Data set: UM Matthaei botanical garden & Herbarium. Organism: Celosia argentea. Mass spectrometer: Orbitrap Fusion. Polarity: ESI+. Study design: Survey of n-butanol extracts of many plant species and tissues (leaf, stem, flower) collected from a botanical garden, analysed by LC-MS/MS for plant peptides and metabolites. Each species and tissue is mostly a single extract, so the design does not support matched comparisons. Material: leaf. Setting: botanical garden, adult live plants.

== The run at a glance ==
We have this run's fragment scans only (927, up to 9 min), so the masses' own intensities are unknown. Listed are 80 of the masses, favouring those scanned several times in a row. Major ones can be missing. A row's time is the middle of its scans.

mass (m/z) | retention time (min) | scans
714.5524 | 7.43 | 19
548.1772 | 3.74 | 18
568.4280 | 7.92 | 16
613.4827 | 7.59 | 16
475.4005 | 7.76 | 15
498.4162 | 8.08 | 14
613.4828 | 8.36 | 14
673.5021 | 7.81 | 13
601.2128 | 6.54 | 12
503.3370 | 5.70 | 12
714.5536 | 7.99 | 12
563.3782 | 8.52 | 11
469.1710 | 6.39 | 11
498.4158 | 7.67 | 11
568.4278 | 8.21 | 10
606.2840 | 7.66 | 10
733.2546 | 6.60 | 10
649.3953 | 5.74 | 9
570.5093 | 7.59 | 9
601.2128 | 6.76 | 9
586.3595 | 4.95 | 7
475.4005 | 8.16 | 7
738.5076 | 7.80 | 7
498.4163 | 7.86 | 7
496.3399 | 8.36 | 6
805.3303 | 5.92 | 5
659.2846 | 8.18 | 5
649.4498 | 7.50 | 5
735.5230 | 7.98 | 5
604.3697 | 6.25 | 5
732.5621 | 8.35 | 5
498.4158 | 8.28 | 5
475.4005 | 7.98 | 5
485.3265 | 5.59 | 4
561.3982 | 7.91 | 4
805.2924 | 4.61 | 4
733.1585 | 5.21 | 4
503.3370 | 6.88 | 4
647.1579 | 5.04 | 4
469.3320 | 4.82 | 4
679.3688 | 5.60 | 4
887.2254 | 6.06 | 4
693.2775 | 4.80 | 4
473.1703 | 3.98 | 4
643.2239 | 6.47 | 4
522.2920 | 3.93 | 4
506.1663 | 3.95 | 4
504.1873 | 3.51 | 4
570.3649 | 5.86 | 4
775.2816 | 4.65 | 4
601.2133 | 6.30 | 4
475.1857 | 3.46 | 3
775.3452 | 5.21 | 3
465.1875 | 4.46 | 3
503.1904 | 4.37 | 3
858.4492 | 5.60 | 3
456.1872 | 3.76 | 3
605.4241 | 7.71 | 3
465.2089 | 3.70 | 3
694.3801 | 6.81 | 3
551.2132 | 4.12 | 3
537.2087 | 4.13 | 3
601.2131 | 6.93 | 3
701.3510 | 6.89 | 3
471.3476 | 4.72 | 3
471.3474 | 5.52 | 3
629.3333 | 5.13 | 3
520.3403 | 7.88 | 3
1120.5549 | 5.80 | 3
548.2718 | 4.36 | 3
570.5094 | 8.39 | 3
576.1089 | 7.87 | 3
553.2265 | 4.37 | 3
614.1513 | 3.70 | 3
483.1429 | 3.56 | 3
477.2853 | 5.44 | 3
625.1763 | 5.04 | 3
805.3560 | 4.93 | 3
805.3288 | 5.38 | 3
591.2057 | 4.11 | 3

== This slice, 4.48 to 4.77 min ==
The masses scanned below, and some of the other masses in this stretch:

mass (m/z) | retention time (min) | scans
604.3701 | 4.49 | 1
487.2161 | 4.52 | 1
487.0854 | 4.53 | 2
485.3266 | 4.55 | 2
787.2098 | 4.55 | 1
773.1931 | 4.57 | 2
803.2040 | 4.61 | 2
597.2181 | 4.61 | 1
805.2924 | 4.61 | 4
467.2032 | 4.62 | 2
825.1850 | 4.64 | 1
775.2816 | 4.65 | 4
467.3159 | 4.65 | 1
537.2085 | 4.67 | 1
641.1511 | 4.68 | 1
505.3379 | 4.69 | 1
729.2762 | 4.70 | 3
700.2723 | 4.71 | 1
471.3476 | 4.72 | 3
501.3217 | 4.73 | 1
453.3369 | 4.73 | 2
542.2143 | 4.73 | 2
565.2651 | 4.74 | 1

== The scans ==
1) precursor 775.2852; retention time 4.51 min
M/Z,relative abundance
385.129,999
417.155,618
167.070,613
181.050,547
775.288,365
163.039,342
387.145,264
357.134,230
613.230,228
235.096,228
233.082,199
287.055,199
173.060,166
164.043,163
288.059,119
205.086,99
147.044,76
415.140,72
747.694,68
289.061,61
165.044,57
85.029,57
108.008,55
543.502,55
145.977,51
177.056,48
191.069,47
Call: Ion formula C38H47O17+; adduct and structure open.
Peak assignments:
- 85.029 C4H5O2+
- 147.044 C9H7O2+
- 163.039 C9H7O3+
- 167.070 C9H11O3+
- 173.060 C11H9O2+
- 177.056 C10H9O3+
- 181.050 C9H9O4+
- 205.086 C12H13O3+
- 233.082 C13H13O4+
- 235.096 C13H15O4+
- 287.055 C15H11O6+
- 357.134 C20H21O6+
- 385.129 C21H21O7+
- 387.145 C21H23O7+
- 415.140 C22H23O8+
- 417.155 C22H25O8+
- 613.230 C32H37O12+
- 775.288 precursor

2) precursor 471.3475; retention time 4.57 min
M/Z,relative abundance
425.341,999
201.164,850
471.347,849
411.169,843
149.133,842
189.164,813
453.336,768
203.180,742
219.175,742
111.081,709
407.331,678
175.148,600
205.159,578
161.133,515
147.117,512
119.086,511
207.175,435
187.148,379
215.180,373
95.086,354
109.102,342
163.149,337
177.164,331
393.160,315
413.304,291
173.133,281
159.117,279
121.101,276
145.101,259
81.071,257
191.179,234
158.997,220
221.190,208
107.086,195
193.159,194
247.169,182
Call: Likely formula C30H46O4 ([M+H]+, ion C30H47O4+). Class: Prenol lipids.
Peak assignments:
- 81.071 C6H9+
- 95.086 C7H11+
- 107.086 C8H11+
- 109.102 C8H13+
- 111.081 C7H11O+
- 119.086 C9H11+
- 121.101 C9H13+
- 145.101 C11H13+
- 147.117 C11H15+
- 149.133 C11H17+
- 159.117 C12H15+
- 161.133 C12H17+
- 163.149 C12H19+
- 173.133 C13H17+
- 175.148 C13H19+
- 177.164 C13H21+
- 187.148 C14H19+
- 189.164 C14H21+
- 191.179 C14H23+
- 193.159 C13H21O+
- 201.164 C15H21+
- 203.180 C15H23+
- 205.159 C14H21O+
- 207.175 C14H23O+
- 215.180 C16H23+
- 219.175 C15H23O+
- 221.190 C15H25O+
- 247.169 C16H23O2+
- 407.331 C29H43O+ (loss of CH2O2 + H2O)
- 425.341 C29H45O2+ (loss of CH2O2)
- 453.336 C30H45O3+ (loss of H2O)
- 471.347 precursor

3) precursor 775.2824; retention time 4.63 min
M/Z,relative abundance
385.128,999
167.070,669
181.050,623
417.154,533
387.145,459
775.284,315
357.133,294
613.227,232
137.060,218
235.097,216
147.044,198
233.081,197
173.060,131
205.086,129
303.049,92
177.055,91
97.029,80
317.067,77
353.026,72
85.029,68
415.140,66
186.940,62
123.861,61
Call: Ion formula C38H47O17+; adduct and structure open.
Peak assignments:
- 85.029 C4H5O2+
- 97.029 C5H5O2+
- 137.060 C8H9O2+
- 147.044 C9H7O2+
- 167.070 C9H11O3+
- 173.060 C11H9O2+
- 177.055 C10H9O3+
- 181.050 C9H9O4+
- 205.086 C12H13O3+
- 233.081 C13H13O4+
- 235.097 C13H15O4+
- 317.067 C16H13O7+
- 357.133 C20H21O6+
- 385.128 C21H21O7+
- 387.145 C21H23O7+
- 415.140 C22H23O8+
- 417.154 C22H25O8+
- 613.227 C32H37O12+
- 775.284 precursor

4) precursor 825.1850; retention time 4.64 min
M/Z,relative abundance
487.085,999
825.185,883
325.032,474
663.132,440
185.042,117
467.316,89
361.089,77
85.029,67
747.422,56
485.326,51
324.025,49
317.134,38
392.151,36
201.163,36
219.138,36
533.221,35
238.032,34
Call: Likely formula C37H38O20 ([M+Na]+, ion C37H38NaO20+).
Peak assignments:
- 85.029 C4H5O2+
- 185.042 C6H10NaO5+
- 325.032 C15H10NaO7+
- 361.089 C16H18NaO8+
- 487.085 C21H20NaO12+
- 663.132 C31H28NaO15+
- 825.185 precursor

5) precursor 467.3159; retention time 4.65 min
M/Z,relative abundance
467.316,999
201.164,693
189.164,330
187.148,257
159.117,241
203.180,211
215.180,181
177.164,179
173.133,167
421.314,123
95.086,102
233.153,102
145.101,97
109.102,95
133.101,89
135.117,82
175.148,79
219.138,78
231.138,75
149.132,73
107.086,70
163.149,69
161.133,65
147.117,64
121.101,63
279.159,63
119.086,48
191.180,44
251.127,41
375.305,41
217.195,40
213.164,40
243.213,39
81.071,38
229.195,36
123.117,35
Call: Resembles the [M+H-H2O]+ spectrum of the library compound (C=C(C)C1CCC2(C(=O)O)CCC3(C)C(CCC4C5(C)CCC(=O)C(C)(C)C5C(O)CC43C)C12, m/z 453.3363); the precursor differs by +O -H2. (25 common, 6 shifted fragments) Ion formula C30H43O4+. Treat the relationship as a lead only.
Peak assignments:
- 81.071 C6H9+
- 107.086 C8H11+
- 109.102 C8H13+
- 119.086 C9H11+
- 121.101 C9H13+
- 123.117 C9H15+
- 133.101 C10H13+
- 135.117 C10H15+
- 145.101 C11H13+
- 147.117 C11H15+
- 149.132 C11H17+
- 159.117 C12H15+
- 161.133 C12H17+
- 163.149 C12H19+
- 173.133 C13H17+
- 175.148 C13H19+
- 177.164 C13H21+
- 187.148 C14H19+
- 189.164 C14H21+
- 201.164 C15H21+
- 203.180 C15H23+
- 213.164 C16H21+
- 215.180 C16H23+
- 219.138 C14H19O2+
- 233.153 C15H21O2+
- 467.316 precursor

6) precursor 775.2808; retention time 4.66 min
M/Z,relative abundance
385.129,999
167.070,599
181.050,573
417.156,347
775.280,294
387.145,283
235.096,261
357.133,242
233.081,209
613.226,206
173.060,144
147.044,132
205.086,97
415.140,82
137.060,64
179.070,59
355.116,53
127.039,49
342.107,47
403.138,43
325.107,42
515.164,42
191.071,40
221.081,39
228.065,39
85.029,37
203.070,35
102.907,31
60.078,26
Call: Ion formula C38H47O17+; adduct and structure open.
Peak assignments:
- 127.039 C6H7O3+
- 137.060 C8H9O2+
- 147.044 C9H7O2+
- 167.070 C9H11O3+
- 173.060 C11H9O2+
- 179.070 C10H11O3+
- 181.050 C9H9O4+
- 191.071 C11H11O3+
- 205.086 C12H13O3+
- 233.081 C13H13O4+
- 235.096 C13H15O4+
- 325.107 C19H17O5+
- 357.133 C20H21O6+
- 385.129 C21H21O7+
- 387.145 C21H23O7+
- 403.138 C21H23O8+
- 415.140 C22H23O8+
- 417.156 C22H25O8+
- 775.280 precursor

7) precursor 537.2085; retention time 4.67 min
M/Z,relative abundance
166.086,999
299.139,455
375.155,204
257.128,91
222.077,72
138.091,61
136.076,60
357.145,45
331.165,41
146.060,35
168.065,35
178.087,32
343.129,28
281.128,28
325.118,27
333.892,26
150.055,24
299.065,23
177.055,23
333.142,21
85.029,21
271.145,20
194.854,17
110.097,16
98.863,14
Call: Ion formula probably C25H33N2O11+.
Peak assignments:
- 136.076 C8H10NO+
- 138.091 C8H12NO+
- 166.086 C9H12NO2+
- 222.077 C11H12NO4+
- 299.139 C17H19N2O3+
- 331.165 C18H23N2O4+
- 357.145 C19H21N2O5+
- 375.155 C19H23N2O6+

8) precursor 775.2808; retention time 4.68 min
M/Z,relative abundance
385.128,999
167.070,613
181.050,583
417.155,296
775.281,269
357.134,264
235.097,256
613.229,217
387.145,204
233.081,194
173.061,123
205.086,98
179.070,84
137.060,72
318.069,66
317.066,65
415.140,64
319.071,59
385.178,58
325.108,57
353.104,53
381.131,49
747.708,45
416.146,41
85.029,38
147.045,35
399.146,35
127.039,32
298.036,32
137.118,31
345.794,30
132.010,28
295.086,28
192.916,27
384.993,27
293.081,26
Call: Ion formula C38H47O17+; adduct and structure open. Class: Lignan glycosides.
Peak assignments:
- 137.060 C8H9O2+
- 167.070 C9H11O3+
- 173.061 C11H9O2+
- 179.070 C10H11O3+
- 181.050 C9H9O4+
- 205.086 C12H13O3+
- 233.081 C13H13O4+
- 235.097 C13H15O4+
- 317.066 C16H13O7+
- 325.108 C19H17O5+
- 353.104 C20H17O6+
- 357.134 C20H21O6+
- 385.128 C21H21O7+
- 387.145 C21H23O7+
- 415.140 C22H23O8+
- 417.155 C22H25O8+
- 613.229 C32H37O12+
- 775.281 precursor

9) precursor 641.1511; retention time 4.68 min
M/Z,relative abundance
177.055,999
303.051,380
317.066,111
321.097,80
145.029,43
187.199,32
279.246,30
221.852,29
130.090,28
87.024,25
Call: Ion formula C31H29O15+; adduct and structure open. Class: Flavonoids.
Peak assignments:
- 145.029 C9H5O2+
- 177.055 C10H9O3+
- 303.051 C15H11O7+
- 317.066 C16H13O7+
- 321.097 C16H17O7+

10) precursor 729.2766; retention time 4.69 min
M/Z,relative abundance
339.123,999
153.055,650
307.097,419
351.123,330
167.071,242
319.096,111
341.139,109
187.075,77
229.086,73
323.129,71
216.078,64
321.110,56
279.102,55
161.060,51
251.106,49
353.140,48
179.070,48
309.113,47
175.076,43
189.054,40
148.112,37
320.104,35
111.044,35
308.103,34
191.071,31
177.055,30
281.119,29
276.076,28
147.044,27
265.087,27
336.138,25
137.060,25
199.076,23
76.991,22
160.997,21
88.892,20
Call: Ion formula C37H45O15+; adduct and structure open.
Peak assignments:
- 153.055 C8H9O3+
- 161.060 C10H9O2+
- 167.071 C9H11O3+
- 175.076 C11H11O2+
- 179.070 C10H11O3+
- 187.075 C12H11O2+
- 229.086 C14H13O3+
- 251.106 C17H15O2+
- 279.102 C18H15O3+
- 307.097 C19H15O4+
- 309.113 C19H17O4+
- 319.096 C20H15O4+
- 323.129 C20H19O4+
- 339.123 C20H19O5+
- 341.139 C20H21O5+
- 351.123 C21H19O5+
- 353.140 C21H21O5+

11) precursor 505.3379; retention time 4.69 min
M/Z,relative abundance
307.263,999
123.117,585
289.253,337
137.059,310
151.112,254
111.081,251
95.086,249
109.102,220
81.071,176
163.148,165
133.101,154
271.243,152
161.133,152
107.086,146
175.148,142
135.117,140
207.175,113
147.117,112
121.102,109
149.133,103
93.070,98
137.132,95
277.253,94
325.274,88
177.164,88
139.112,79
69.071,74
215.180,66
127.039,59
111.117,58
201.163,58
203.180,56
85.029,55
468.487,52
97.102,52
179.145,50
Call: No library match. Ranked ion formulas (unconfirmed): C26H49O9+ 0.79. The first would be C26H48O9 as [M+H]+. Under C26H49O9+: peaks explained: 325.274 C20H37O3+, 307.263 C20H35O2+, 277.253 C19H33O+, 271.243 C20H31+, 215.180 C16H23+, 207.175 C14H23O+, 203.180 C15H23+, 177.164 C13H21+, 175.148 C13H19+, 163.148 C12H19+, 161.133 C12H17+, 151.112 C10H15O+, 149.133 C11H17+, 147.117 C11H15+, 139.112 C9H15O+, 137.132 C10H17+, 137.059 C8H9O2+, 135.117 C10H15+, 133.101 C10H13+, 127.039 C6H7O3+, 123.117 C9H15+, 121.102 C9H13+, 111.117 C8H15+, 111.081 C7H11O+, 109.102 C8H13+, 107.086 C8H11+, 97.102 C7H13+, 95.086 C7H11+, 93.070 C7H9+, 85.029 C4H5O2+, 81.071 C6H9+, 69.071 C5H9+.

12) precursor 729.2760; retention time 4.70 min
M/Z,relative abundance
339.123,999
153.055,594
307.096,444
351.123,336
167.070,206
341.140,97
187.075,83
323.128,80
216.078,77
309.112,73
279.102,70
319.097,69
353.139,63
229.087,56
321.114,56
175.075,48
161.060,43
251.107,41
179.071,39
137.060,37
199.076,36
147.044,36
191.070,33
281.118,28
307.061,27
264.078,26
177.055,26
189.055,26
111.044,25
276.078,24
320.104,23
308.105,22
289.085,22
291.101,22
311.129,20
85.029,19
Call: Ion formula C37H45O15+; adduct and structure open.
Peak assignments:
- 153.055 C8H9O3+
- 161.060 C10H9O2+
- 167.070 C9H11O3+
- 175.075 C11H11O2+
- 187.075 C12H11O2+
- 229.087 C14H13O3+
- 251.107 C17H15O2+
- 279.102 C18H15O3+
- 307.096 C19H15O4+
- 309.112 C19H17O4+
- 319.097 C20H15O4+
- 323.128 C20H19O4+
- 339.123 C20H19O5+
- 341.140 C20H21O5+
- 351.123 C21H19O5+
- 353.139 C21H21O5+

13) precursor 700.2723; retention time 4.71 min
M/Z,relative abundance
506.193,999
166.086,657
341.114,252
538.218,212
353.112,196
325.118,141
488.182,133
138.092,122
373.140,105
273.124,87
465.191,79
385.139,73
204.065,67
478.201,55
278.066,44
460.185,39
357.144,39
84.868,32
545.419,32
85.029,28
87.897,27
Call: Ion formula probably C34H42N3O13+.
Peak assignments:
- 138.092 C8H12NO+
- 166.086 C9H12NO2+
- 204.065 C11H10NO3+
- 273.124 C15H17N2O3+
- 278.066 C13H12NO6+
- 325.118 C18H17N2O4+
- 341.114 C18H17N2O5+
- 353.112 C16H19NO8+•
- 373.140 C19H21N2O6+
- 385.139 C20H21N2O6+
- 465.191 C27H29O7+
- 478.201 C31H28NO4+
- 488.182 C27H26N3O6+
- 506.193 C27H28N3O7+
- 538.218 C28H32N3O8+

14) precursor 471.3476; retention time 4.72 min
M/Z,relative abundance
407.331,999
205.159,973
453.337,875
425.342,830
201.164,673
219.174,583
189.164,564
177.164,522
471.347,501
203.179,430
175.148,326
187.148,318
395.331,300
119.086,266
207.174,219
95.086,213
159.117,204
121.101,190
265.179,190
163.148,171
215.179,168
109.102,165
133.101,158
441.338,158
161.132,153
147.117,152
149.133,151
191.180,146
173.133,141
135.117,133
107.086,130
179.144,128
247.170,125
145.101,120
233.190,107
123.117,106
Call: Ion formula C30H47O4+; adduct and structure open. Class: Prenol lipids.
Peak assignments:
- 95.086 C7H11+
- 107.086 C8H11+
- 109.102 C8H13+
- 119.086 C9H11+
- 121.101 C9H13+
- 123.117 C9H15+
- 133.101 C10H13+
- 135.117 C10H15+
- 145.101 C11H13+
- 147.117 C11H15+
- 149.133 C11H17+
- 159.117 C12H15+
- 161.132 C12H17+
- 163.148 C12H19+
- 173.133 C13H17+
- 175.148 C13H19+
- 177.164 C13H21+
- 179.144 C12H19O+
- 187.148 C14H19+
- 189.164 C14H21+
- 191.180 C14H23+
- 201.164 C15H21+
- 203.179 C15H23+
- 205.159 C14H21O+
- 207.174 C14H23O+
- 215.179 C16H23+
- 219.174 C15H23O+
- 233.190 C16H25O+
- 247.170 C16H23O2+
- 265.179 C16H25O3+
- 395.331 C28H43O+ (loss of C2H4O3)
- 407.331 C29H43O+ (loss of CH2O2 + H2O)
- 425.342 C29H45O2+ (loss of CH2O2)
- 441.338 C29H45O3+ (loss of CH2O)
- 453.337 C30H45O3+ (loss of H2O)
- 471.347 precursor

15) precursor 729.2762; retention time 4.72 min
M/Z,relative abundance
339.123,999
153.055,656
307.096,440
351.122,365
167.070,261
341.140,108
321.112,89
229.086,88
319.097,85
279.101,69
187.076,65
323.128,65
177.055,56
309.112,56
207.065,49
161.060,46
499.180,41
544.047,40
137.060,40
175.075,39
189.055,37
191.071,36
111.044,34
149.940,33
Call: Ion formula C37H45O15+; adduct and structure open.
Peak assignments:
- 153.055 C8H9O3+
- 161.060 C10H9O2+
- 167.070 C9H11O3+
- 177.055 C10H9O3+
- 187.076 C12H11O2+
- 207.065 C11H11O4+
- 229.086 C14H13O3+
- 279.101 C18H15O3+
- 307.096 C19H15O4+
- 309.112 C19H17O4+
- 319.097 C20H15O4+
- 321.112 C20H17O4+
- 323.128 C20H19O4+
- 339.123 C20H19O5+
- 341.140 C20H21O5+
- 351.122 C21H19O5+
- 499.180 C23H31O12+

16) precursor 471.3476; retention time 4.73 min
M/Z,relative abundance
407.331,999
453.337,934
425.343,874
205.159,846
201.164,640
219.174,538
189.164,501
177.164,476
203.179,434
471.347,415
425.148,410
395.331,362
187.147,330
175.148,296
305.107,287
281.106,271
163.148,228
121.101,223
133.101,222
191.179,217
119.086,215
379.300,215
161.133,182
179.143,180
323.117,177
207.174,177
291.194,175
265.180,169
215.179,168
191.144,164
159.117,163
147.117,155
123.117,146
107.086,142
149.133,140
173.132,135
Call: Ion formula C30H47O4+; adduct and structure open.
Peak assignments:
- 107.086 C8H11+
- 119.086 C9H11+
- 121.101 C9H13+
- 123.117 C9H15+
- 133.101 C10H13+
- 147.117 C11H15+
- 149.133 C11H17+
- 159.117 C12H15+
- 161.133 C12H17+
- 163.148 C12H19+
- 173.132 C13H17+
- 175.148 C13H19+
- 177.164 C13H21+
- 179.143 C12H19O+
- 187.147 C14H19+
- 189.164 C14H21+
- 191.144 C13H19O+
- 191.179 C14H23+
- 201.164 C15H21+
- 203.179 C15H23+
- 205.159 C14H21O+
- 207.174 C14H23O+
- 215.179 C16H23+
- 219.174 C15H23O+
- 265.180 C16H25O3+
- 379.300 C27H39O+ (loss of C3H8O3)
- 395.331 C28H43O+ (loss of C2H4O3)
- 407.331 C29H43O+ (loss of CH2O2 + H2O)
- 425.343 C29H45O2+ (loss of CH2O2)
- 453.337 C30H45O3+ (loss of H2O)
- 471.347 precursor

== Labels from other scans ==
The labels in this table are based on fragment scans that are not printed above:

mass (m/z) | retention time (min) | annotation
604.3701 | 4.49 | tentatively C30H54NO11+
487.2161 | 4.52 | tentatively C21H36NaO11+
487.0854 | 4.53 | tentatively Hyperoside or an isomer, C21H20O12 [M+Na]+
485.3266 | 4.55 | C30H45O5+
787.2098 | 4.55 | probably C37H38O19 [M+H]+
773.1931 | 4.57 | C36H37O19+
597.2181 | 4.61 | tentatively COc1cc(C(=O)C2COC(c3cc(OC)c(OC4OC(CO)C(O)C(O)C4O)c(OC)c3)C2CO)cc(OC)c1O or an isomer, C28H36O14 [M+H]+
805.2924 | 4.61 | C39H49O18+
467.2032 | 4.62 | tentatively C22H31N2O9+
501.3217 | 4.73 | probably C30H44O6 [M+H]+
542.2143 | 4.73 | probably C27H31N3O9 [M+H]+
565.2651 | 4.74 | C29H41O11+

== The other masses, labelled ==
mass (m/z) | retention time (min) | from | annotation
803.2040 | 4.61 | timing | probably [M+H]+ of the molecule that gives 825.1850 (C37H38O20)
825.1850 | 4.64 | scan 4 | probably C37H38O20 [M+Na]+
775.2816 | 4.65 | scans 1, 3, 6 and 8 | C38H47O17+
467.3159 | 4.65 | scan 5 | C30H43O4+
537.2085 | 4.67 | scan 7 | tentatively C25H33N2O11+
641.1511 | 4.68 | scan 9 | C31H29O15+
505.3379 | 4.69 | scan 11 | unknown
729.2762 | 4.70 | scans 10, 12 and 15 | C37H45O15+
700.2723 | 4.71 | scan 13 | tentatively C34H42N3O13+
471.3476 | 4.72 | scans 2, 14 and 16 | probably C30H46O4 [M+H]+
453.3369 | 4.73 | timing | probably [M+H-H2O]+ of the molecule that gives 471.3476 (C30H46O4)

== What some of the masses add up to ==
- At 4.64 min, 2 masses probably come from one molecule, C37H38O20: 825.1850 [M+Na]+ and 803.2040 [M+H]+.
- At 4.72 min, 2 masses probably come from one molecule, C30H46O4: 471.3476 [M+H]+ and 453.3369 [M+H-H2O]+.